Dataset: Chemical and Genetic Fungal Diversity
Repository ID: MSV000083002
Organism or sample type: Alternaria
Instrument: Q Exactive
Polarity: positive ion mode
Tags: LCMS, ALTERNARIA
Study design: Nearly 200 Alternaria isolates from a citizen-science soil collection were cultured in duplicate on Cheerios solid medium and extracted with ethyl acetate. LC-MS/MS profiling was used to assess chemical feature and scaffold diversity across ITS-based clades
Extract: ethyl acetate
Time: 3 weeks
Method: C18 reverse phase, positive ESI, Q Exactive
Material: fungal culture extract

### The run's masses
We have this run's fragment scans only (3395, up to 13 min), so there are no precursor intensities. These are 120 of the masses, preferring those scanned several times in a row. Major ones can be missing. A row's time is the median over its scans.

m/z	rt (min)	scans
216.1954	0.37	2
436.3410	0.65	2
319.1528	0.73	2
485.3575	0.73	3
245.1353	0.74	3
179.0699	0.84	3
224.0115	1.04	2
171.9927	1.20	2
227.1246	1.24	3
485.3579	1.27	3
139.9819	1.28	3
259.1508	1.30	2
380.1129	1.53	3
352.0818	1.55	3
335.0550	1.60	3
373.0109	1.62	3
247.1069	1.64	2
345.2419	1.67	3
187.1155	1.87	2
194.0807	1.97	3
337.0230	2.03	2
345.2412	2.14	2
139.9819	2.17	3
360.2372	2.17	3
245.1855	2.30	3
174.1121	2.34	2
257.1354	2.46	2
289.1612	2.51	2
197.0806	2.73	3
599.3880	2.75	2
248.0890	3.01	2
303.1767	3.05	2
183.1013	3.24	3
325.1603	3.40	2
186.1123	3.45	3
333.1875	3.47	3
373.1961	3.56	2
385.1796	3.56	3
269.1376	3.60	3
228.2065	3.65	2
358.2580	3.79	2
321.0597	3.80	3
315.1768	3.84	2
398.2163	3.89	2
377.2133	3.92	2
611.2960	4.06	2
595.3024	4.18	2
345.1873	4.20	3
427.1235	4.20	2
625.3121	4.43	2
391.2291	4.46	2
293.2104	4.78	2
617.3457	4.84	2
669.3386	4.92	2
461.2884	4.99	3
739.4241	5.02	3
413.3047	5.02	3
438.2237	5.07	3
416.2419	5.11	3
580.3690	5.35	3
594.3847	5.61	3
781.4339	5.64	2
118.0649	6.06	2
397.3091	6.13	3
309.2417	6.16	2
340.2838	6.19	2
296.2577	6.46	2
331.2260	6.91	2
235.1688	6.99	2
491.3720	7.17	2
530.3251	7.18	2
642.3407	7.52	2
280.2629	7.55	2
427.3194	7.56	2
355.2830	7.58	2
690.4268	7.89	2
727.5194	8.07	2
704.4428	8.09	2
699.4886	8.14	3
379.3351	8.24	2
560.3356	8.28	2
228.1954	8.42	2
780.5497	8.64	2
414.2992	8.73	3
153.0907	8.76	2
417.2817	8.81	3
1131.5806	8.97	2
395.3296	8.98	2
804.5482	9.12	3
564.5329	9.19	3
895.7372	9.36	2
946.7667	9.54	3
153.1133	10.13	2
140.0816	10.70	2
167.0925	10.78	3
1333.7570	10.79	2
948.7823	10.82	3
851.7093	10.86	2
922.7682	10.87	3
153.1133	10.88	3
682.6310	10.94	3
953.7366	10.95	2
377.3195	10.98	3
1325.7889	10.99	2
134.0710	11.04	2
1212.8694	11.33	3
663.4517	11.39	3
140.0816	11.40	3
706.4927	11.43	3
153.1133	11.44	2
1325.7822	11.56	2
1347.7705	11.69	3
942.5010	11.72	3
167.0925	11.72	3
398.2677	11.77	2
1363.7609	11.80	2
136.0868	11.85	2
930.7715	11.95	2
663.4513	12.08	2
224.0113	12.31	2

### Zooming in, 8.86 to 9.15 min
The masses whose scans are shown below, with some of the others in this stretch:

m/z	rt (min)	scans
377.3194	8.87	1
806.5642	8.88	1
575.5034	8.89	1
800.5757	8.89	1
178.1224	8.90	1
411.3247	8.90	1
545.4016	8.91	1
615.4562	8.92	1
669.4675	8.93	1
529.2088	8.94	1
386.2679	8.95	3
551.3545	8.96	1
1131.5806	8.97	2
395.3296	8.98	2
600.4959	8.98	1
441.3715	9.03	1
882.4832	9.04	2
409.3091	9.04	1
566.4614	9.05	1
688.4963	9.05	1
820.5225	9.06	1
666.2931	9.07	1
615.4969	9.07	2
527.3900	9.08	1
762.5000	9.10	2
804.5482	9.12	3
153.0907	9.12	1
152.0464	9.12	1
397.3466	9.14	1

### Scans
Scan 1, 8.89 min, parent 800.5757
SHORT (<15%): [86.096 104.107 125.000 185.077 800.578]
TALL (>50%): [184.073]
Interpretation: Ion formula probably C44H83NO9P+. Class: Glycerophospholipids.
Peaks: 86.096 = C5H12N+; 104.107 = C5H14NO+; 184.073 = C5H15NO4P+; 800.578 = precursor

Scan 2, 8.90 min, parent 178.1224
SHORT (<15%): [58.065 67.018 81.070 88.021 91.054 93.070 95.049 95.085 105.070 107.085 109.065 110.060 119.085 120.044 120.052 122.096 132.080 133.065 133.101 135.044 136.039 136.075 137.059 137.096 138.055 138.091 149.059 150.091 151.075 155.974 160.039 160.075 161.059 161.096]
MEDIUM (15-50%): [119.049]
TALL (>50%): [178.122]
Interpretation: Ion formula probably C11H16NO+.
Peaks: 58.065 = C3H8N+; 67.018 = C4H3O+; 81.070 = C6H9+ loss of C5H7NO; 91.054 = C7H7+ loss of C4H9NO; 93.070 = C7H9+ loss of C4H7NO; 95.049 = C6H7O+ loss of C5H9N; 95.085 = C7H11+ loss of C4H5NO; 105.070 = C8H9+ loss of C3H7NO; 107.085 = C8H11+ loss of C3H5NO; 109.065 = C7H9O+ loss of C4H7N; 110.060 = C6H8NO+ loss of C5H8; 119.049 = C8H7O+ loss of C3H9N; 119.085 = C9H11+ loss of C2H5NO; 120.044 = C7H6NO+ loss of C4H10; 122.096 = C8H12N+ loss of C3H4O; 132.080 = C9H10N+ loss of C2H6O; 133.065 = C9H9O+ loss of C2H7N; 133.101 = C10H13+ loss of CH3NO; 136.075 = C8H10NO+ loss of C3H6; 137.096 = C9H13O+ loss of C2H3N; 138.091 = C8H12NO+ loss of C3H4; 150.091 = C9H12NO+ loss of C2H4; 161.096 = C11H13O+ loss of NH3; 178.122 = precursor

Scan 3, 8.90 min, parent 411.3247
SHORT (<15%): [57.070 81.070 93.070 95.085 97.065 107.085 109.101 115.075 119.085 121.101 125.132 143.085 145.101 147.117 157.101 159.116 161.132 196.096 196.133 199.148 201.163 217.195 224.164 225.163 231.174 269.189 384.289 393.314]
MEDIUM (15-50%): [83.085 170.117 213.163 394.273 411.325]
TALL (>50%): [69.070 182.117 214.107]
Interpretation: The ion is C28H43O2+. This scan alone may not settle the call. Some main peaks are unassigned, so the spectrum may be mixed.

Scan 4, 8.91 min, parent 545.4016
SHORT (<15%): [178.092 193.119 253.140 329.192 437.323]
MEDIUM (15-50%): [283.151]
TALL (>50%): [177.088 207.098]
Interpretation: No formula scored well. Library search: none.

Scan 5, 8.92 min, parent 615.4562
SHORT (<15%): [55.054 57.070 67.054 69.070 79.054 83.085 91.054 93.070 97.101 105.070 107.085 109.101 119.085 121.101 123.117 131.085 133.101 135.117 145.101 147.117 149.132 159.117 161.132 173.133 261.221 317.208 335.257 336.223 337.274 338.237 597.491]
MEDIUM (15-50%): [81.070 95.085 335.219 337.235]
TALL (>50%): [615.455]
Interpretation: Low-mass fragments fit 173.133 C13H17+, 161.132 C12H17+, 159.117 C12H15+, 149.132 C11H17+, 147.117 C11H15+, 145.101 C11H13+, 135.117 C10H15+, 133.101 C10H13+, 131.085 C10H11+, 123.117 C9H15+, 121.101 C9H13+, 119.085 C9H11+, 109.101 C8H13+, 107.085 C8H11+, 105.070 C8H9+, 97.101 C7H13+, 95.085 C7H11+, 93.070 C7H9+, 91.054 C7H7+, 83.085 C6H11+, 81.070 C6H9+, 79.054 C6H7+, 69.070 C5H9+, 67.054 C5H7+, 57.070 C4H9+, 55.054 C4H7+. No formula scored well. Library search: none.

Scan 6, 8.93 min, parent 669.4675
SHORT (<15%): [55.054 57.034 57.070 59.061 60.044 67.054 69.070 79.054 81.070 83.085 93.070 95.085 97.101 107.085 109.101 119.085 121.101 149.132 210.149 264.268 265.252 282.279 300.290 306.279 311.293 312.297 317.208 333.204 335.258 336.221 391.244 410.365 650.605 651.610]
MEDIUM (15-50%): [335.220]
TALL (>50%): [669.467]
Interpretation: Ion formula probably C39H66NaO7+.
Peaks: 55.054 = C4H7+; 57.034 = C3H5O+; 57.070 = C4H9+; 67.054 = C5H7+; 69.070 = C5H9+; 79.054 = C6H7+; 81.070 = C6H9+; 83.085 = C6H11+; 93.070 = C7H9+; 95.085 = C7H11+; 97.101 = C7H13+; 107.085 = C8H11+; 109.101 = C8H13+; 119.085 = C9H11+; 121.101 = C9H13+; 149.132 = C11H17+; 265.252 = C18H33O+; 311.293 = C20H39O2+; 317.208 = C18H30NaO3+; 333.204 = C18H30NaO4+; 335.220 = C18H32NaO4+; 335.258 = C21H35O3+; 391.244 = C21H36NaO5+; 669.467 = precursor

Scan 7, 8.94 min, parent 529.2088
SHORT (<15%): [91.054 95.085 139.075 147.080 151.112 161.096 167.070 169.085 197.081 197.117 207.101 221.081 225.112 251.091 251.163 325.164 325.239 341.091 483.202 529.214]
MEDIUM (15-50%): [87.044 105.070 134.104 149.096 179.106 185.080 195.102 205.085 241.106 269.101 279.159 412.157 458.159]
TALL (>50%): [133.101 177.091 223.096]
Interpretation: Mass differences fit CH2O2 to 483.202. Ranked ion formulas (unconfirmed): C32H30N2NaO4+, score 0.70; C28H34ClN2O6+, score 0.11. Top candidate: [M+Na]+ of C32H30N2O4. Assuming C32H30N2NaO4+: assigned ions: 483.202 C31H28N2NaO2+, 341.091 C21H13N2O3+, 279.159 C16H23O4+, 225.112 C12H17O4+, 223.096 C12H15O4+, 221.081 C12H13O4+, 207.101 C12H15O3+, 205.085 C12H13O3+, 197.117 C11H17O3+, 197.081 C10H13O4+, 195.102 C11H15O3+, 185.080 C9H13O4+, 179.106 C11H15O2+, 177.091 C11H13O2+, 169.085 C9H13O3+, 167.070 C9H11O3+, 161.096 C11H13O+, 151.112 C10H15O+, 149.096 C10H13O+, 147.080 C10H11O+, 139.075 C8H11O2+, 133.101 C10H13+, 105.070 C8H9+, 95.085 C7H11+, 91.054 C7H7+, 87.044 C4H7O2+. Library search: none.

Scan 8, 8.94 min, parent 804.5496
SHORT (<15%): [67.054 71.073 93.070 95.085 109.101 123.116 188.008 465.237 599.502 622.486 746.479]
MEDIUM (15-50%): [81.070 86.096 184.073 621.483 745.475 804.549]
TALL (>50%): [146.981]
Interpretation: A weak lead: PC 36:4, C44H80NO8P, [M+Na]+.
Peaks: 67.054 = C5H7+; 81.070 = C6H9+; 86.096 = C5H12N+; 93.070 = C7H9+; 95.085 = C7H11+; 109.101 = C8H13+; 146.981 = C2H5NaO4P+; 188.008 = C4H8NNaO4P+; 465.237 = C23H39NaO6P+; 745.475 = C41H71NaO8P+ loss of C3H9N; 804.549 = precursor

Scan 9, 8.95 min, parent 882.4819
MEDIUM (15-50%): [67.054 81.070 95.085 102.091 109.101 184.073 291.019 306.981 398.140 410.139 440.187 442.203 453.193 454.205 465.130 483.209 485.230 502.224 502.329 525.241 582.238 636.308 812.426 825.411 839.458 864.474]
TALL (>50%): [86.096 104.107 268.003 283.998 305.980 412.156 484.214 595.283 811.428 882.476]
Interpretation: Low-mass fragments fit 109.101 C8H13+, 104.107 C5H14NO+, 102.091 C5H12NO+, 95.085 C7H11+, 86.096 C5H12N+, 81.070 C6H9+, 67.054 C5H7+. Possible markers: 104.107 (choline). No formula scored well. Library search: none.

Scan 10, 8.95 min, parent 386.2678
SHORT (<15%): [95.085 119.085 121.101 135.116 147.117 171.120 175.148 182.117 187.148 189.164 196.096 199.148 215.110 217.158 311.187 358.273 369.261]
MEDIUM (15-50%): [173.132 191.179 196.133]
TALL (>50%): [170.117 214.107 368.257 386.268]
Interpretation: Likely formula C24H35NO3 ([M+H]+, ion C24H36NO3+).
Peaks: 95.085 = C7H11+; 119.085 = C9H11+; 135.116 = C10H15+; 147.117 = C11H15+; 170.117 = C9H16NO2+; 173.132 = C13H17+; 175.148 = C13H19+; 182.117 = C10H16NO2+; 189.164 = C14H21+; 191.179 = C14H23+; 196.096 = C10H14NO3+; 196.133 = C11H18NO2+; 199.148 = C15H19+; 217.158 = C15H21O+; 358.273 = C23H36NO2+ loss of CO; 368.257 = C24H34NO2+ loss of H2O; 386.268 = precursor

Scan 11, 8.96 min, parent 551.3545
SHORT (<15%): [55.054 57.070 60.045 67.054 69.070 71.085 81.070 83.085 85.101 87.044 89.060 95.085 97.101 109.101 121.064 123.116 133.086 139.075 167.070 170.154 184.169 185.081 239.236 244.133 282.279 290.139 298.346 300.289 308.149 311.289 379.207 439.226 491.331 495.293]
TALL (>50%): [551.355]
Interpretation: Likely formula C29H52O8 ([M+Na]+, ion C29H52NaO8+). This scan alone may not settle the call.
Possible structures for C29H52O8 [M+Na]+ (probability): CCCCCCC(C)(C)c1ccc(OCCOCCOCCOCCOCCOCCOCCO)cc1 (0.14); something else (0.86)
Peaks: 55.054 = C4H7+; 57.070 = C4H9+; 67.054 = C5H7+; 69.070 = C5H9+; 71.085 = C5H11+; 81.070 = C6H9+; 83.085 = C6H11+; 85.101 = C6H13+; 87.044 = C4H7O2+; 95.085 = C7H11+; 97.101 = C7H13+; 109.101 = C8H13+; 121.064 = C8H9O+; 123.116 = C9H15+; 139.075 = C8H11O2+; 167.070 = C9H11O3+; 185.081 = C9H13O4+; 239.236 = C16H31O+; 495.293 = C25H44NaO8+ loss of C4H8; 551.355 = precursor

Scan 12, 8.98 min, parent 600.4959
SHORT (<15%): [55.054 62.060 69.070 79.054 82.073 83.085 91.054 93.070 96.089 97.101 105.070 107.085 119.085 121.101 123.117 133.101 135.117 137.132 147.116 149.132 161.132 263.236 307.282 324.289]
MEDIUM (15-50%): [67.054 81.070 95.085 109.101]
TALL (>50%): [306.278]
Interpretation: The ion is C38H66NO4+. This scan alone may not settle the call.
Peaks: 55.054 = C4H7+; 62.060 = C2H8NO+; 67.054 = C5H7+; 69.070 = C5H9+; 79.054 = C6H7+; 81.070 = C6H9+; 83.085 = C6H11+; 91.054 = C7H7+; 93.070 = C7H9+; 95.085 = C7H11+; 97.101 = C7H13+; 105.070 = C8H9+; 107.085 = C8H11+; 109.101 = C8H13+; 119.085 = C9H11+; 121.101 = C9H13+; 123.117 = C9H15+; 133.101 = C10H13+; 135.117 = C10H15+; 147.116 = C11H15+; 263.236 = C18H31O+; 306.278 = C20H36NO+; 324.289 = C20H38NO2+

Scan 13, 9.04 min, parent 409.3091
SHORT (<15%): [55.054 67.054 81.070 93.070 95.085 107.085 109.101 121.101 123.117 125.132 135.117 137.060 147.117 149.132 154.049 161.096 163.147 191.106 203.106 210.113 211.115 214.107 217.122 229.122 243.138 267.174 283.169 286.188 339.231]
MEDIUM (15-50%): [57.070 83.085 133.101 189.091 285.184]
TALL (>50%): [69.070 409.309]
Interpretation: Likely formula C28H40O2 ([M+H]+, ion C28H41O2+). Class: Steroids and steroid derivatives.
Possible structures for C28H40O2 [M+H]+ (probability): ganodesterone, CC(C)C(C)C=CC(C)C1CCC2C3=CC(=O)C4=CC(=O)CCC4(C)C3CCC21C (0.14); CC(C)C(C)C=CC(C)C1CCC2C3=C(CCC21C)C1(C)CCC(=O)CC1=CC3=O (in silico) (0.10); something else (0.76)
Peaks: 55.054 = C4H7+; 57.070 = C4H9+; 67.054 = C5H7+; 69.070 = C5H9+; 81.070 = C6H9+; 83.085 = C6H11+; 93.070 = C7H9+; 95.085 = C7H11+; 107.085 = C8H11+; 109.101 = C8H13+; 121.101 = C9H13+; 123.117 = C9H15+; 125.132 = C9H17+; 133.101 = C10H13+; 135.117 = C10H15+; 137.060 = C8H9O2+; 147.117 = C11H15+; 149.132 = C11H17+; 161.096 = C11H13O+; 189.091 = C12H13O2+; 203.106 = C13H15O2+; 217.122 = C14H17O2+; 229.122 = C15H17O2+; 243.138 = C16H19O2+; 267.174 = C19H23O+; 283.169 = C19H23O2+; 285.184 = C19H25O2+; 339.231 = C23H31O2+ loss of C5H10; 409.309 = precursor

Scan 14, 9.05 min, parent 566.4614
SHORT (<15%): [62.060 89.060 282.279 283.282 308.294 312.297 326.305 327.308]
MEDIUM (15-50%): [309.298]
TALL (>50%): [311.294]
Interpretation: Likely formula C30H60O8 ([M+NH4]+, ion C30H64NO8+). Class: Fatty Acyls. This scan alone may not settle the call.
Possible structures for C30H60O8 [M+NH4]+ (probability): CCCCCCCCCCCCCCCCCC(=O)OCCOCCOCCOCCOCCOCCO (0.47); something else (0.53)
Peaks: 282.279 = C18H36NO+; 308.294 = C20H38NO+; 311.294 = C20H39O2+

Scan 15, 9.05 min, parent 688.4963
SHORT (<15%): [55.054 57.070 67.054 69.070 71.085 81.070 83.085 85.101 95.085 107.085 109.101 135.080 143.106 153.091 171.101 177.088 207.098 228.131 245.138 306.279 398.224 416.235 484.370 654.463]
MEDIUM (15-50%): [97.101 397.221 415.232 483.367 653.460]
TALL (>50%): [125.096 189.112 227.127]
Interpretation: Ion formula probably C37H70NO10+.
Peaks: 55.054 = C4H7+; 57.070 = C4H9+; 67.054 = C5H7+; 71.085 = C5H11+; 81.070 = C6H9+; 83.085 = C6H11+; 85.101 = C6H13+; 95.085 = C7H11+; 97.101 = C7H13+; 107.085 = C8H11+; 109.101 = C8H13+; 125.096 = C8H13O+; 135.080 = C9H11O+; 153.091 = C9H13O2+; 171.101 = C9H15O3+; 189.112 = C9H17O4+; 227.127 = C12H19O4+; 245.138 = C12H21O5+; 306.279 = C20H36NO+; 415.232 = C21H35O8+; 483.367 = C28H51O6+; 653.460 = C37H65O9+ loss of H2O + NH3

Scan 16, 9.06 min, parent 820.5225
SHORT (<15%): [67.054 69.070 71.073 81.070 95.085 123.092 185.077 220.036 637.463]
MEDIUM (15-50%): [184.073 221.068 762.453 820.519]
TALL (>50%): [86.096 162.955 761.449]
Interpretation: Comes out with scan 8, and together they fit one molecule, C44H80NO8P, as [M+Na]+ there and [M+K]+ here. Without that clue: Mass differences fit C3H9N to 761.449. Low-mass fragments fit 95.085 C7H11+, 86.096 C5H12N+, 81.070 C6H9+. No formula scored well. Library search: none.

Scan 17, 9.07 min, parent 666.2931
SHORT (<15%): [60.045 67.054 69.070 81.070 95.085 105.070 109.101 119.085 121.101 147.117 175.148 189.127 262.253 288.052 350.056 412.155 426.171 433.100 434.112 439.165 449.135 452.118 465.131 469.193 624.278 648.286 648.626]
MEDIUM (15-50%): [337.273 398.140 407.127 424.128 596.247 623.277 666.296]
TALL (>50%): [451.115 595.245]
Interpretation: Ranked ion formulas (unconfirmed): C29H48NO16+, score 0.55. Assuming C29H48NO16+: peaks explained: 648.286 C29H46NO15+, 439.165 C14H31O15+, 434.112 C13H24NO15+, 424.128 C12H26NO15+, 350.056 C8H16NO14+, 337.273 C21H37O3+, 262.253 C18H32N+, 189.127 C13H17O+, 175.148 C13H19+, 147.117 C11H15+, 121.101 C9H13+, 119.085 C9H11+, 109.101 C8H13+, 105.070 C8H9+, 95.085 C7H11+, 81.070 C6H9+, 69.070 C5H9+, 67.054 C5H7+, 60.045 C2H6NO+. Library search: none.

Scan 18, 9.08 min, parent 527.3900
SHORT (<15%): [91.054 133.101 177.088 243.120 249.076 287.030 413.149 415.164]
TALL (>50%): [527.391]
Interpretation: Likely formula C28H56O7 ([M+Na]+, ion C28H56NaO7+).
Possible structures for C28H56O7 [M+Na]+ (probability): CCCCCCCCCCCCCCCCCC(=O)OCCOCCOCCOCCOCCO (0.19); CCCCCCCCCCCCCCCC(=O)OCCOCCOCCOCCOCCOCC (0.09); something else (0.72)
Peaks: 91.054 = C7H7+; 133.101 = C10H13+; 243.120 = C10H20NaO5+; 527.391 = precursor

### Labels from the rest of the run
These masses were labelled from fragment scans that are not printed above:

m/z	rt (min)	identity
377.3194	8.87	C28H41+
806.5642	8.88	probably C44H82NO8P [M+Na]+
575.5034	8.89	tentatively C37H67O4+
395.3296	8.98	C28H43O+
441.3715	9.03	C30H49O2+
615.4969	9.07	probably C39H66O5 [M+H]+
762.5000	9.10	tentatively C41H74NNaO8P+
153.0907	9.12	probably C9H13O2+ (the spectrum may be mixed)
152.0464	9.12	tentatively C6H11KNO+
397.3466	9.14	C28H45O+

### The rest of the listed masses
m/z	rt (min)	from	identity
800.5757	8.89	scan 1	tentatively C44H83NO9P+
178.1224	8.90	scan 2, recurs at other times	tentatively C11H16NO+ (perhaps background, or a peak's tail)
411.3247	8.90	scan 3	probably C28H43O2+ (the spectrum may be mixed)
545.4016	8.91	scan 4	not assigned
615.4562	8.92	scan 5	not assigned
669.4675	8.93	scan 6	tentatively C39H66NaO7+
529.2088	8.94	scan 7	not assigned
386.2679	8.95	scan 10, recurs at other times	probably C24H35NO3 [M+H]+ (perhaps background, or a peak's tail)
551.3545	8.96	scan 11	probably C29H52O8 [M+Na]+
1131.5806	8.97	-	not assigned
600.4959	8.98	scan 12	probably C38H66NO4+
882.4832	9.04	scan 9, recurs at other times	not assigned (perhaps background, or a peak's tail)
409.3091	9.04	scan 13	probably C28H40O2 [M+H]+
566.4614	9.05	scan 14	probably C30H60O8 [M+NH4]+
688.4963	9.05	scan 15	tentatively C37H70NO10+
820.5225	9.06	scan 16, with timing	probably [M+K]+ of the molecule that gives 804.5482 (tentatively PC 36:4)
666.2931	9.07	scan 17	not assigned
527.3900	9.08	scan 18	probably C28H56O7 [M+Na]+
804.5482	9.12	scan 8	tentatively PC 36:4, C44H80NO8P [M+Na]+

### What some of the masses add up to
- At 9.12 min, 2 masses probably come from one molecule, tentatively PC 36:4 (C44H80NO8P): 804.5482 [M+Na]+ and 820.5225 [M+K]+.